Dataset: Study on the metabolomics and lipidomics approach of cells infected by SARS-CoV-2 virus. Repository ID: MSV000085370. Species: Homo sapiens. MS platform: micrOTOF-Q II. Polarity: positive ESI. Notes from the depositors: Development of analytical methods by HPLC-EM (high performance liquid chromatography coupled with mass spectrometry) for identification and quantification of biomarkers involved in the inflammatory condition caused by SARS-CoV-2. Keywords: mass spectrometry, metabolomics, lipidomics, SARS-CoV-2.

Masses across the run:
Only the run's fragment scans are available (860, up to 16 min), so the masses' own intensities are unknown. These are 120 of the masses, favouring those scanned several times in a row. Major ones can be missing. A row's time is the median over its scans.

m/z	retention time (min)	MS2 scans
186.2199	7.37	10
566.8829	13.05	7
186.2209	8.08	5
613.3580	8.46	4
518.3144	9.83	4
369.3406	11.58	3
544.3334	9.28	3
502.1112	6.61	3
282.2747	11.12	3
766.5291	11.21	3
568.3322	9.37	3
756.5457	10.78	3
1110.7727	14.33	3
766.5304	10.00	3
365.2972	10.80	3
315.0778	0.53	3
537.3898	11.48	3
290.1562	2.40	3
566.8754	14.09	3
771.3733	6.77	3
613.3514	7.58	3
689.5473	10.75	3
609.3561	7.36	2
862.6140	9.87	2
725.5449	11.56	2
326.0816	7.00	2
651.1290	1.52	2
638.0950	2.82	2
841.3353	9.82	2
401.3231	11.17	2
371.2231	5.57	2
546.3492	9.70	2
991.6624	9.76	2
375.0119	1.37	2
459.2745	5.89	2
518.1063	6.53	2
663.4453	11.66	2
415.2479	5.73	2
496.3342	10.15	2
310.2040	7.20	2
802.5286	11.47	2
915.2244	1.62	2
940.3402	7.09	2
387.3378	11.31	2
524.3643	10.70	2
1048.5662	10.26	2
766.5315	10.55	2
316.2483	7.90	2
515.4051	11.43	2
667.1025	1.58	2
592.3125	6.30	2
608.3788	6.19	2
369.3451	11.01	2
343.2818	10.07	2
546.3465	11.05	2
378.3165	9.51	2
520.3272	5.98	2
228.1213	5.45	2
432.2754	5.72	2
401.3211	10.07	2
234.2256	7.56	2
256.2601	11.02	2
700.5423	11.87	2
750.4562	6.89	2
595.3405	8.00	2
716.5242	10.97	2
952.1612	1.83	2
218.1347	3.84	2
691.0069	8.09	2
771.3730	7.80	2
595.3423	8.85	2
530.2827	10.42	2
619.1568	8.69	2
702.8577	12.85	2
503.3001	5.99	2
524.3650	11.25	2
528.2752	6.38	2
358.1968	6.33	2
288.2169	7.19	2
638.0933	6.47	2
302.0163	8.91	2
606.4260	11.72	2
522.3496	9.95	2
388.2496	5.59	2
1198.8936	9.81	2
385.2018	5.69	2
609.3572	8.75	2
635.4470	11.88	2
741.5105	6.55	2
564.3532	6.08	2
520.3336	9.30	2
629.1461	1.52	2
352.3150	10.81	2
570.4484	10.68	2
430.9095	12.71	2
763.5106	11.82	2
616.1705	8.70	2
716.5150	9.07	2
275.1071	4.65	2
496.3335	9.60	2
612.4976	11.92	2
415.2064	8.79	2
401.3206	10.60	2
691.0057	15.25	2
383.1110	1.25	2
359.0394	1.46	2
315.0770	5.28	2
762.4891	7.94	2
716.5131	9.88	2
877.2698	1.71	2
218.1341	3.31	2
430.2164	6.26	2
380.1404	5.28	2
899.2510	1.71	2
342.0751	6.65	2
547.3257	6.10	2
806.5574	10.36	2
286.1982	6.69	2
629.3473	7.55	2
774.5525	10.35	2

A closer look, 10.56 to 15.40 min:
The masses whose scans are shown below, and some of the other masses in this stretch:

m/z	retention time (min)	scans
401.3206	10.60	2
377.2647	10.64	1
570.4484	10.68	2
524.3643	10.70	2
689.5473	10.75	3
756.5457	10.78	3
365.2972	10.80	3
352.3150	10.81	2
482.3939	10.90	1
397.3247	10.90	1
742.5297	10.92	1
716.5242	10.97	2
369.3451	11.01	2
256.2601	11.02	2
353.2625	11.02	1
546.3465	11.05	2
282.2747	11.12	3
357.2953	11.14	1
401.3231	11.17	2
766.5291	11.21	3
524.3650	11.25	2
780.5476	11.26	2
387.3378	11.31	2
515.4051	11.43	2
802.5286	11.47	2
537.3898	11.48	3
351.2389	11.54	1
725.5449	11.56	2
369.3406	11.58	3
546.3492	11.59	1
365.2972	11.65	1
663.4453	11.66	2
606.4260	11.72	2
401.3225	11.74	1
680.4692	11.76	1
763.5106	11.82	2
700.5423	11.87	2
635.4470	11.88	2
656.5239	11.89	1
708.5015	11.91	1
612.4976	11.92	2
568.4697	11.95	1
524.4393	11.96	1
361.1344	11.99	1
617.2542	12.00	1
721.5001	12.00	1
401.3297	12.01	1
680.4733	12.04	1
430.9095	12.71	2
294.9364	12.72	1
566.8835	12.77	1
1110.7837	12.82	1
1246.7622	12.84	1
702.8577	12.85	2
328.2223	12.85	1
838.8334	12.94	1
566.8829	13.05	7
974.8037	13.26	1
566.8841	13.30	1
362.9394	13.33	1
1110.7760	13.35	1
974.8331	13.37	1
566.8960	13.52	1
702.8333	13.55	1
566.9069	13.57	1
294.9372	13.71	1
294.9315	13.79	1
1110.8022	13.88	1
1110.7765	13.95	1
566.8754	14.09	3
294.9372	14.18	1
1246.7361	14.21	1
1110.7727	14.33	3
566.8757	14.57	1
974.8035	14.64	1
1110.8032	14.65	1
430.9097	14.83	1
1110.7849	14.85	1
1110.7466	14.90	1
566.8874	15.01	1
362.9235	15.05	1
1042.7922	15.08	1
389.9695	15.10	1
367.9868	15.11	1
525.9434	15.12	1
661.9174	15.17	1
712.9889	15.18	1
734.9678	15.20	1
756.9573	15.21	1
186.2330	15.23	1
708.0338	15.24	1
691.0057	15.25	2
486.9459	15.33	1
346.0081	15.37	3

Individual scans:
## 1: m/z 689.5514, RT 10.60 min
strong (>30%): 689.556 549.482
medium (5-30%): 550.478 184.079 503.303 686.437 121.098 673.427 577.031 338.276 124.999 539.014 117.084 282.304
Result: Tentative composition C38H78N2O6P+.

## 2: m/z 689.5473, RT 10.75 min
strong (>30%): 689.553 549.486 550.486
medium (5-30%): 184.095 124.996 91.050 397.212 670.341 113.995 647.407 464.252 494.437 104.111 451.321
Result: No confident formula. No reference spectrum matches.

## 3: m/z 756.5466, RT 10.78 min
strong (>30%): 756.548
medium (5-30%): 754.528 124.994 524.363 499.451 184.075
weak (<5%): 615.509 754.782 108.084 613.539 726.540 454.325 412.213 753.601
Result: Tentative composition C42H79NO8P+.

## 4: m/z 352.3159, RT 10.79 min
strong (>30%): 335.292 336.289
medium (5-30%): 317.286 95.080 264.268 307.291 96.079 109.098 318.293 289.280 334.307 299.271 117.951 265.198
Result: Tentative composition C22H42NO2+. A better scan would help confirm this.
Peaks: 336.289 C21H38NO2+; 335.292 C22H39O2+; 334.307 C22H40NO+; 299.271 C22H35+; 264.268 C18H34N+

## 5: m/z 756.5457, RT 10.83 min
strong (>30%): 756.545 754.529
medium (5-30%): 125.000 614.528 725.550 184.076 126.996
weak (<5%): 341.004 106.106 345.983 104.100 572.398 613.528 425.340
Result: Tentative composition C42H79NO8P+.

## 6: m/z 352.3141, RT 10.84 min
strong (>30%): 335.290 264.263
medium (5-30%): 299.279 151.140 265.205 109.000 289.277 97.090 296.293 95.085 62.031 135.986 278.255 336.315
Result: Losses from the precursor: NH3 to 335.290. By mass alone: 95.085 C7H11+. No confident formula. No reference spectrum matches.

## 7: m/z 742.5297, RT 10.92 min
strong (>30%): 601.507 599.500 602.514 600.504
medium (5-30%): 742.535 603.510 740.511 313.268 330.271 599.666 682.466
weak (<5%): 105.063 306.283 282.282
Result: Probably PE 36:3, C41H76NO8P, as [M+H]+.
Peaks: 742.535 precursor; 602.514 C38H68NO4+; 600.504 C35H71NO4P+; 599.500 C39H67O4+

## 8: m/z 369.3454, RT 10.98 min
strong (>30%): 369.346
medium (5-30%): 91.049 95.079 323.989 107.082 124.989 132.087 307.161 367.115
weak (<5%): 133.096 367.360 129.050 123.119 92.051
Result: By mass alone: 133.096 C5H13N2O2+. No confident formula. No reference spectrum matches.

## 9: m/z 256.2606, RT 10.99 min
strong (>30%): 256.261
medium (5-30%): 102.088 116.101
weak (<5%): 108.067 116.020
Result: Tentative composition C16H34NO+.

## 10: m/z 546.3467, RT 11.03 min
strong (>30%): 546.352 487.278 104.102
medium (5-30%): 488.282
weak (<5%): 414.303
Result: Probably LPC 18:0, C26H54NO7P, as [M+Na]+. A better scan would help confirm this.
Peaks: 546.352 precursor; 487.278 C23H45NaO7P+

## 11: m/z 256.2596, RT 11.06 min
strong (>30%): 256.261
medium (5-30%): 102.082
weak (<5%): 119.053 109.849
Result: Tentative composition C16H34NO+. A better scan would help confirm this.

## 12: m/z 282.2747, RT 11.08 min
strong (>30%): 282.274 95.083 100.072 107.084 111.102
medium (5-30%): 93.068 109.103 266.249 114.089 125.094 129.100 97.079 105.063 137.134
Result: No confident formula. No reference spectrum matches.

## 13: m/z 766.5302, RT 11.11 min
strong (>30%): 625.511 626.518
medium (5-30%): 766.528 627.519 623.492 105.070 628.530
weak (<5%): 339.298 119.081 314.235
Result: PE 38:5, C43H76NO8P, [M+H]+; phosphatidylethanolamine by its class-specific fragments.
Peaks: 105.070 C8H9+

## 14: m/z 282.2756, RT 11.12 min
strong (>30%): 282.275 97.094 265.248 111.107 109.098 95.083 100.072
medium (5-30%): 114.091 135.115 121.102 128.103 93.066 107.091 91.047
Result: No confident formula. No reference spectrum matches.

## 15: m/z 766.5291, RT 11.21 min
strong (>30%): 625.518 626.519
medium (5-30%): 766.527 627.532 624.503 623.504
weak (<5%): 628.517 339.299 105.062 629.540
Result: Fragments are those of a phosphatidylethanolamine. Mass fits PE 38:5, C43H76NO8P, as [M+H]+.
Peaks: 766.527 precursor; 627.532 C41H71O4+; 625.518 C41H69O4+; 623.504 C41H67O4+

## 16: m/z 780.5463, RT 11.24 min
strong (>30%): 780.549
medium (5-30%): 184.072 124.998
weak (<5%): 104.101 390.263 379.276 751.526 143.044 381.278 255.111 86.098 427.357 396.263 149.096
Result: Lipid: PC 36:5 (C44H78NO8P, [M+H]+).
Peaks: 780.549 precursor; 751.526 C43H76O8P+; 427.357 C29H47O2+; 396.263 C22H39NO3P+; 390.263 C23H36NO4+; 381.278 C26H37O2+; 184.072 C5H15NO4P+; 149.096 C10H13O+; 124.998 C2H6O4P+

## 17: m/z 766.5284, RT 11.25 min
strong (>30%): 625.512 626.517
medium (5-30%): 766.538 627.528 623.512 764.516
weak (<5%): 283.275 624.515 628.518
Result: phosphatidylethanolamine; PE 38:5; C43H76NO8P; [M+H]+.
Peaks: 766.538 precursor; 627.528 C41H71O4+; 623.512 C38H72O4P+

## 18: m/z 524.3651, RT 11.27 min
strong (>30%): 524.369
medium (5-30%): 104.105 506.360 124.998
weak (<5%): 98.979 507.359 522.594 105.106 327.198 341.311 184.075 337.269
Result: Ion formula C26H55NO7P+; adduct and structure open.

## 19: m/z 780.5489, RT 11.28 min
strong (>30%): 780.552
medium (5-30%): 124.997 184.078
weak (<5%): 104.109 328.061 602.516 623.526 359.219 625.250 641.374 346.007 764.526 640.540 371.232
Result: Tentative composition C44H79NO8P+.

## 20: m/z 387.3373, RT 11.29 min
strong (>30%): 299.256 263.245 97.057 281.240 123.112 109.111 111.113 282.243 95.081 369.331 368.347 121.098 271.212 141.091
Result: By mass alone: 141.091 C8H13O2+. No confident formula. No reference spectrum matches.

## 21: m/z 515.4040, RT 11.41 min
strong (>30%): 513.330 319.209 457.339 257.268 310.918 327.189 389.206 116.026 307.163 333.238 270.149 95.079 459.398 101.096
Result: By mass alone: 101.096 C6H13O+. No confident formula. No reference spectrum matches.

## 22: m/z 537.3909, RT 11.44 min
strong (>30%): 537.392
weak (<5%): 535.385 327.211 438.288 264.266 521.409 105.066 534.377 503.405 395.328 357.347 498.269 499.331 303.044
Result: Tentative composition C35H53O4+. A better scan would help confirm this.

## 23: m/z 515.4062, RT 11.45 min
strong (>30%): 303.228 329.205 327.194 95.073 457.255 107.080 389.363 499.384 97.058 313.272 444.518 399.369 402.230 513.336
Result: Tentative composition C33H55O4+. Some main peaks are unassigned, so the spectrum may be mixed.

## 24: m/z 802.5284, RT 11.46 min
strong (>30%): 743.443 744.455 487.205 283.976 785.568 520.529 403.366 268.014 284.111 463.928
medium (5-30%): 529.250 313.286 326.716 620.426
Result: Tentative composition C44H78NNaO8P+. Another ion of the same compound would help confirm this.

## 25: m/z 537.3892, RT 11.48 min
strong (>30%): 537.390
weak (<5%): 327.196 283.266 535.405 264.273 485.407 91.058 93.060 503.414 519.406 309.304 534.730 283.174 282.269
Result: Tentative composition C35H53O4+.

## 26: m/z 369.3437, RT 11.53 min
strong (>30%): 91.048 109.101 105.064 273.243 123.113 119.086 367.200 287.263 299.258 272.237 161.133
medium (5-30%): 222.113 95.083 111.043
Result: By mass alone: 109.101 C8H13+. No confident formula. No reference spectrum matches.

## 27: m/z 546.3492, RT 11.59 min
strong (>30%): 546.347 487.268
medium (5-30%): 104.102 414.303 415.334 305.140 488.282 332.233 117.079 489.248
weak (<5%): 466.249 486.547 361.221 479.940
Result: Tentative composition C26H54NNaO7P+. A better scan would help confirm this.

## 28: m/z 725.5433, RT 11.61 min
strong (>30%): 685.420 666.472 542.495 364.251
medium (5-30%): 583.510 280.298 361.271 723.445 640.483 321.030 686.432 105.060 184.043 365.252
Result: Losses from the precursor: C3H9N to 666.472. No confident formula. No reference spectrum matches.

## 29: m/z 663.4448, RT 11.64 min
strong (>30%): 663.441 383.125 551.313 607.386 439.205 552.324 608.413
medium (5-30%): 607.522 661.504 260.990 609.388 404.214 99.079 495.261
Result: Losses from the precursor: C4H8 to 607.386. No confident formula. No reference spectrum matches.

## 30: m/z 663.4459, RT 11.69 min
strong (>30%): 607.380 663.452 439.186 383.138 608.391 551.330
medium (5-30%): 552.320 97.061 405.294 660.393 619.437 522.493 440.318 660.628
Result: Tentative composition C42H64O4P+. Another ion of the same compound would help confirm this. Some main peaks are unassigned, so the spectrum may be mixed.

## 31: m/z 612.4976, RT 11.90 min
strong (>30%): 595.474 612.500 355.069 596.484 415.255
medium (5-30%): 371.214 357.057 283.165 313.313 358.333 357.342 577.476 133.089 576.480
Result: Losses from the precursor: NH3 to 595.474, 2 H2O to 576.480. No confident formula. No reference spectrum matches.

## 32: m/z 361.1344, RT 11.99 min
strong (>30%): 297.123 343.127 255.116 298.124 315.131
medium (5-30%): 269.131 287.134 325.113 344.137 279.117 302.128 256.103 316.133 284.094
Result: Losses from the precursor: 2 H2O to 325.113, CH2O2 to 315.131, C2H2O3 to 287.134. No confident formula. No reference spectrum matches.

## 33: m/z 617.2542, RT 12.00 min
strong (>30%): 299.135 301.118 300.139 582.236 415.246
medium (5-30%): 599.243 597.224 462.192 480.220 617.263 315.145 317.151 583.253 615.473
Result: Tentative composition C33H37N4O8+.
Peaks: 617.263 precursor; 599.243 C33H35N4O7+; 462.192 C30H26N2O3+•; 317.151 C22H21O2+; 301.118 C16H17N2O4+; 300.139 C9H22N3O8+; 299.135 C17H19N2O3+

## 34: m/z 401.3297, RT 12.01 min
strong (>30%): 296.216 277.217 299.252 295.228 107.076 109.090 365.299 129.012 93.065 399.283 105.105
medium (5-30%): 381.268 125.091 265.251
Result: No confident formula. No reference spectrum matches.

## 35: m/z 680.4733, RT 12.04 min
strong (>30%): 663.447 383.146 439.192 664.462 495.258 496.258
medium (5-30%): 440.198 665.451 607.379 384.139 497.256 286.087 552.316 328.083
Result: Tentative composition C42H67NO4P+.
Peaks: 665.451 C41H64NO4P+•; 664.462 C42H65O4P+•; 663.447 C42H64O4P+; 496.258 C29H39NO4P+; 440.198 C25H31NO4P+

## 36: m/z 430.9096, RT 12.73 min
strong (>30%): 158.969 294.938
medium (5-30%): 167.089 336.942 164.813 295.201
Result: Likely salt cluster ion. A better scan would help confirm this.

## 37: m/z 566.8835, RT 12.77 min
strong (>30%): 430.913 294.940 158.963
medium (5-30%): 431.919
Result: Likely inorganic or metal-containing ion.

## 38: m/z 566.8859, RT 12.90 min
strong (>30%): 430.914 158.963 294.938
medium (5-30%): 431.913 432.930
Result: Likely salt cluster ion.

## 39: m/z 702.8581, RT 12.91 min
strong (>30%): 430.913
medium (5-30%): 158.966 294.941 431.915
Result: Likely salt cluster ion.

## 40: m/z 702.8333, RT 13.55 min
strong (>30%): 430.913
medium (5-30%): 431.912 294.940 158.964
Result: Reads as salt cluster ion (C7H9N2O21Na9K+).

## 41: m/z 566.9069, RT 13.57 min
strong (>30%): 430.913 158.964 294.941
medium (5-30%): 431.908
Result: Likely inorganic or metal-containing ion.

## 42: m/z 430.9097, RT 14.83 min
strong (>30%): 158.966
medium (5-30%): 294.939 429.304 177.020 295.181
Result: Likely salt cluster ion.

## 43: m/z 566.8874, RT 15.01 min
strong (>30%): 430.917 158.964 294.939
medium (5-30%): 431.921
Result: Likely salt cluster ion.

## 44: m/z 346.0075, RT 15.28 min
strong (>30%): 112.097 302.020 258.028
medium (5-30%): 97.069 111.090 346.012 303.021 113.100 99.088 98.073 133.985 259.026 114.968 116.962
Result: Losses from the precursor: CO2 to 302.020. By mass alone: 111.090 C6H11N2+. No confident formula. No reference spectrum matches.

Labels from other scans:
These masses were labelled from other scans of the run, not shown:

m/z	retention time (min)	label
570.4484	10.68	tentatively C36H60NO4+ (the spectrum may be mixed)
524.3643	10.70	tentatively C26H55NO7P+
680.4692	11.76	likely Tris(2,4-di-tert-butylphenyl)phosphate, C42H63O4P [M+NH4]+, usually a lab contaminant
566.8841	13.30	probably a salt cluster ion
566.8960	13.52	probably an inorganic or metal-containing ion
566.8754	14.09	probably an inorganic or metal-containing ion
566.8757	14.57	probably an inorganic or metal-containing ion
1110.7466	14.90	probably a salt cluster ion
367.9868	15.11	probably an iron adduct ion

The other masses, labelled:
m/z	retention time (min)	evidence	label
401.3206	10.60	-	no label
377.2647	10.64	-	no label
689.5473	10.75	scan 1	tentatively C38H78N2O6P+
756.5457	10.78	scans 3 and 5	tentatively C42H79NO8P+
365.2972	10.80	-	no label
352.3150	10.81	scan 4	tentatively C22H42NO2+
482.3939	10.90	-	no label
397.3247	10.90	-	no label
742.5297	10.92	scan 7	likely PE 36:3, C41H76NO8P [M+H]+
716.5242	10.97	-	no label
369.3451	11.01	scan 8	no label
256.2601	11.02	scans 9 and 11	tentatively C16H34NO+
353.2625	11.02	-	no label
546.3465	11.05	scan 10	likely LPC 18:0, C26H54NO7P [M+Na]+
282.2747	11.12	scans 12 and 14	no label
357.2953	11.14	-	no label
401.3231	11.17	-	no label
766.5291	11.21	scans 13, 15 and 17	PE 38:5, C43H76NO8P [M+H]+
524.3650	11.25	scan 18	probably C26H55NO7P+
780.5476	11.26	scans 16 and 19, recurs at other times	PC 36:5, C44H78NO8P [M+H]+ (perhaps background, or a peak's tail)
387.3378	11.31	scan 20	no label
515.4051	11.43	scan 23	tentatively C33H55O4+ (the spectrum may be mixed)
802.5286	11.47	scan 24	tentatively C44H78NNaO8P+
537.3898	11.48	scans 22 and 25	tentatively C35H53O4+
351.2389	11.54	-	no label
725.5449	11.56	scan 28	no label
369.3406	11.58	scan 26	no label
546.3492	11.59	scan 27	tentatively C26H54NNaO7P+
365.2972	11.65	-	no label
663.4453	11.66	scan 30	tentatively C42H64O4P+ (the spectrum may be mixed)
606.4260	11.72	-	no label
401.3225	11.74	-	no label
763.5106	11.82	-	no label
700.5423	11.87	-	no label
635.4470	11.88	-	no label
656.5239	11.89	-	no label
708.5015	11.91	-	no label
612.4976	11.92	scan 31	no label
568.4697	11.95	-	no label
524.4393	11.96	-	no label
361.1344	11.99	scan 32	no label
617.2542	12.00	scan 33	tentatively C33H37N4O8+
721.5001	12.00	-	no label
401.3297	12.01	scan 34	no label
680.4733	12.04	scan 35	tentatively C42H67NO4P+
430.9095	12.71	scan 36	probably a salt cluster ion
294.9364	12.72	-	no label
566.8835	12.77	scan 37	probably an inorganic or metal-containing ion
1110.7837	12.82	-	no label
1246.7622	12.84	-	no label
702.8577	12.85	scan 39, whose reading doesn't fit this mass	no label
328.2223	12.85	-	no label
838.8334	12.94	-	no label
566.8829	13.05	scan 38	probably a salt cluster ion
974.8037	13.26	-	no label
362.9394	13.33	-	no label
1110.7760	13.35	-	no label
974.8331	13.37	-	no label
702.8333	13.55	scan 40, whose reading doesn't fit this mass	no label
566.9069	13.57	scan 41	probably an inorganic or metal-containing ion
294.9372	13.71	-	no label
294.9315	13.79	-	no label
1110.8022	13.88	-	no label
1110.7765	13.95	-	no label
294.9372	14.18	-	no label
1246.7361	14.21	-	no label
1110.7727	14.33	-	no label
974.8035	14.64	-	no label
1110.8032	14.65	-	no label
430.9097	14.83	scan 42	probably a salt cluster ion
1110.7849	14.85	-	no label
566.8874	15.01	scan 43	probably a salt cluster ion
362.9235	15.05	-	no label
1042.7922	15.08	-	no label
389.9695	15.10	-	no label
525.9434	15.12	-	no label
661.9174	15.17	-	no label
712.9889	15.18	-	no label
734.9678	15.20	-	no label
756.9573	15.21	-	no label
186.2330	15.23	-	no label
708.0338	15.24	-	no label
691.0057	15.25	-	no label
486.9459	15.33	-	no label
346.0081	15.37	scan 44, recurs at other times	no label (perhaps background, or a peak's tail)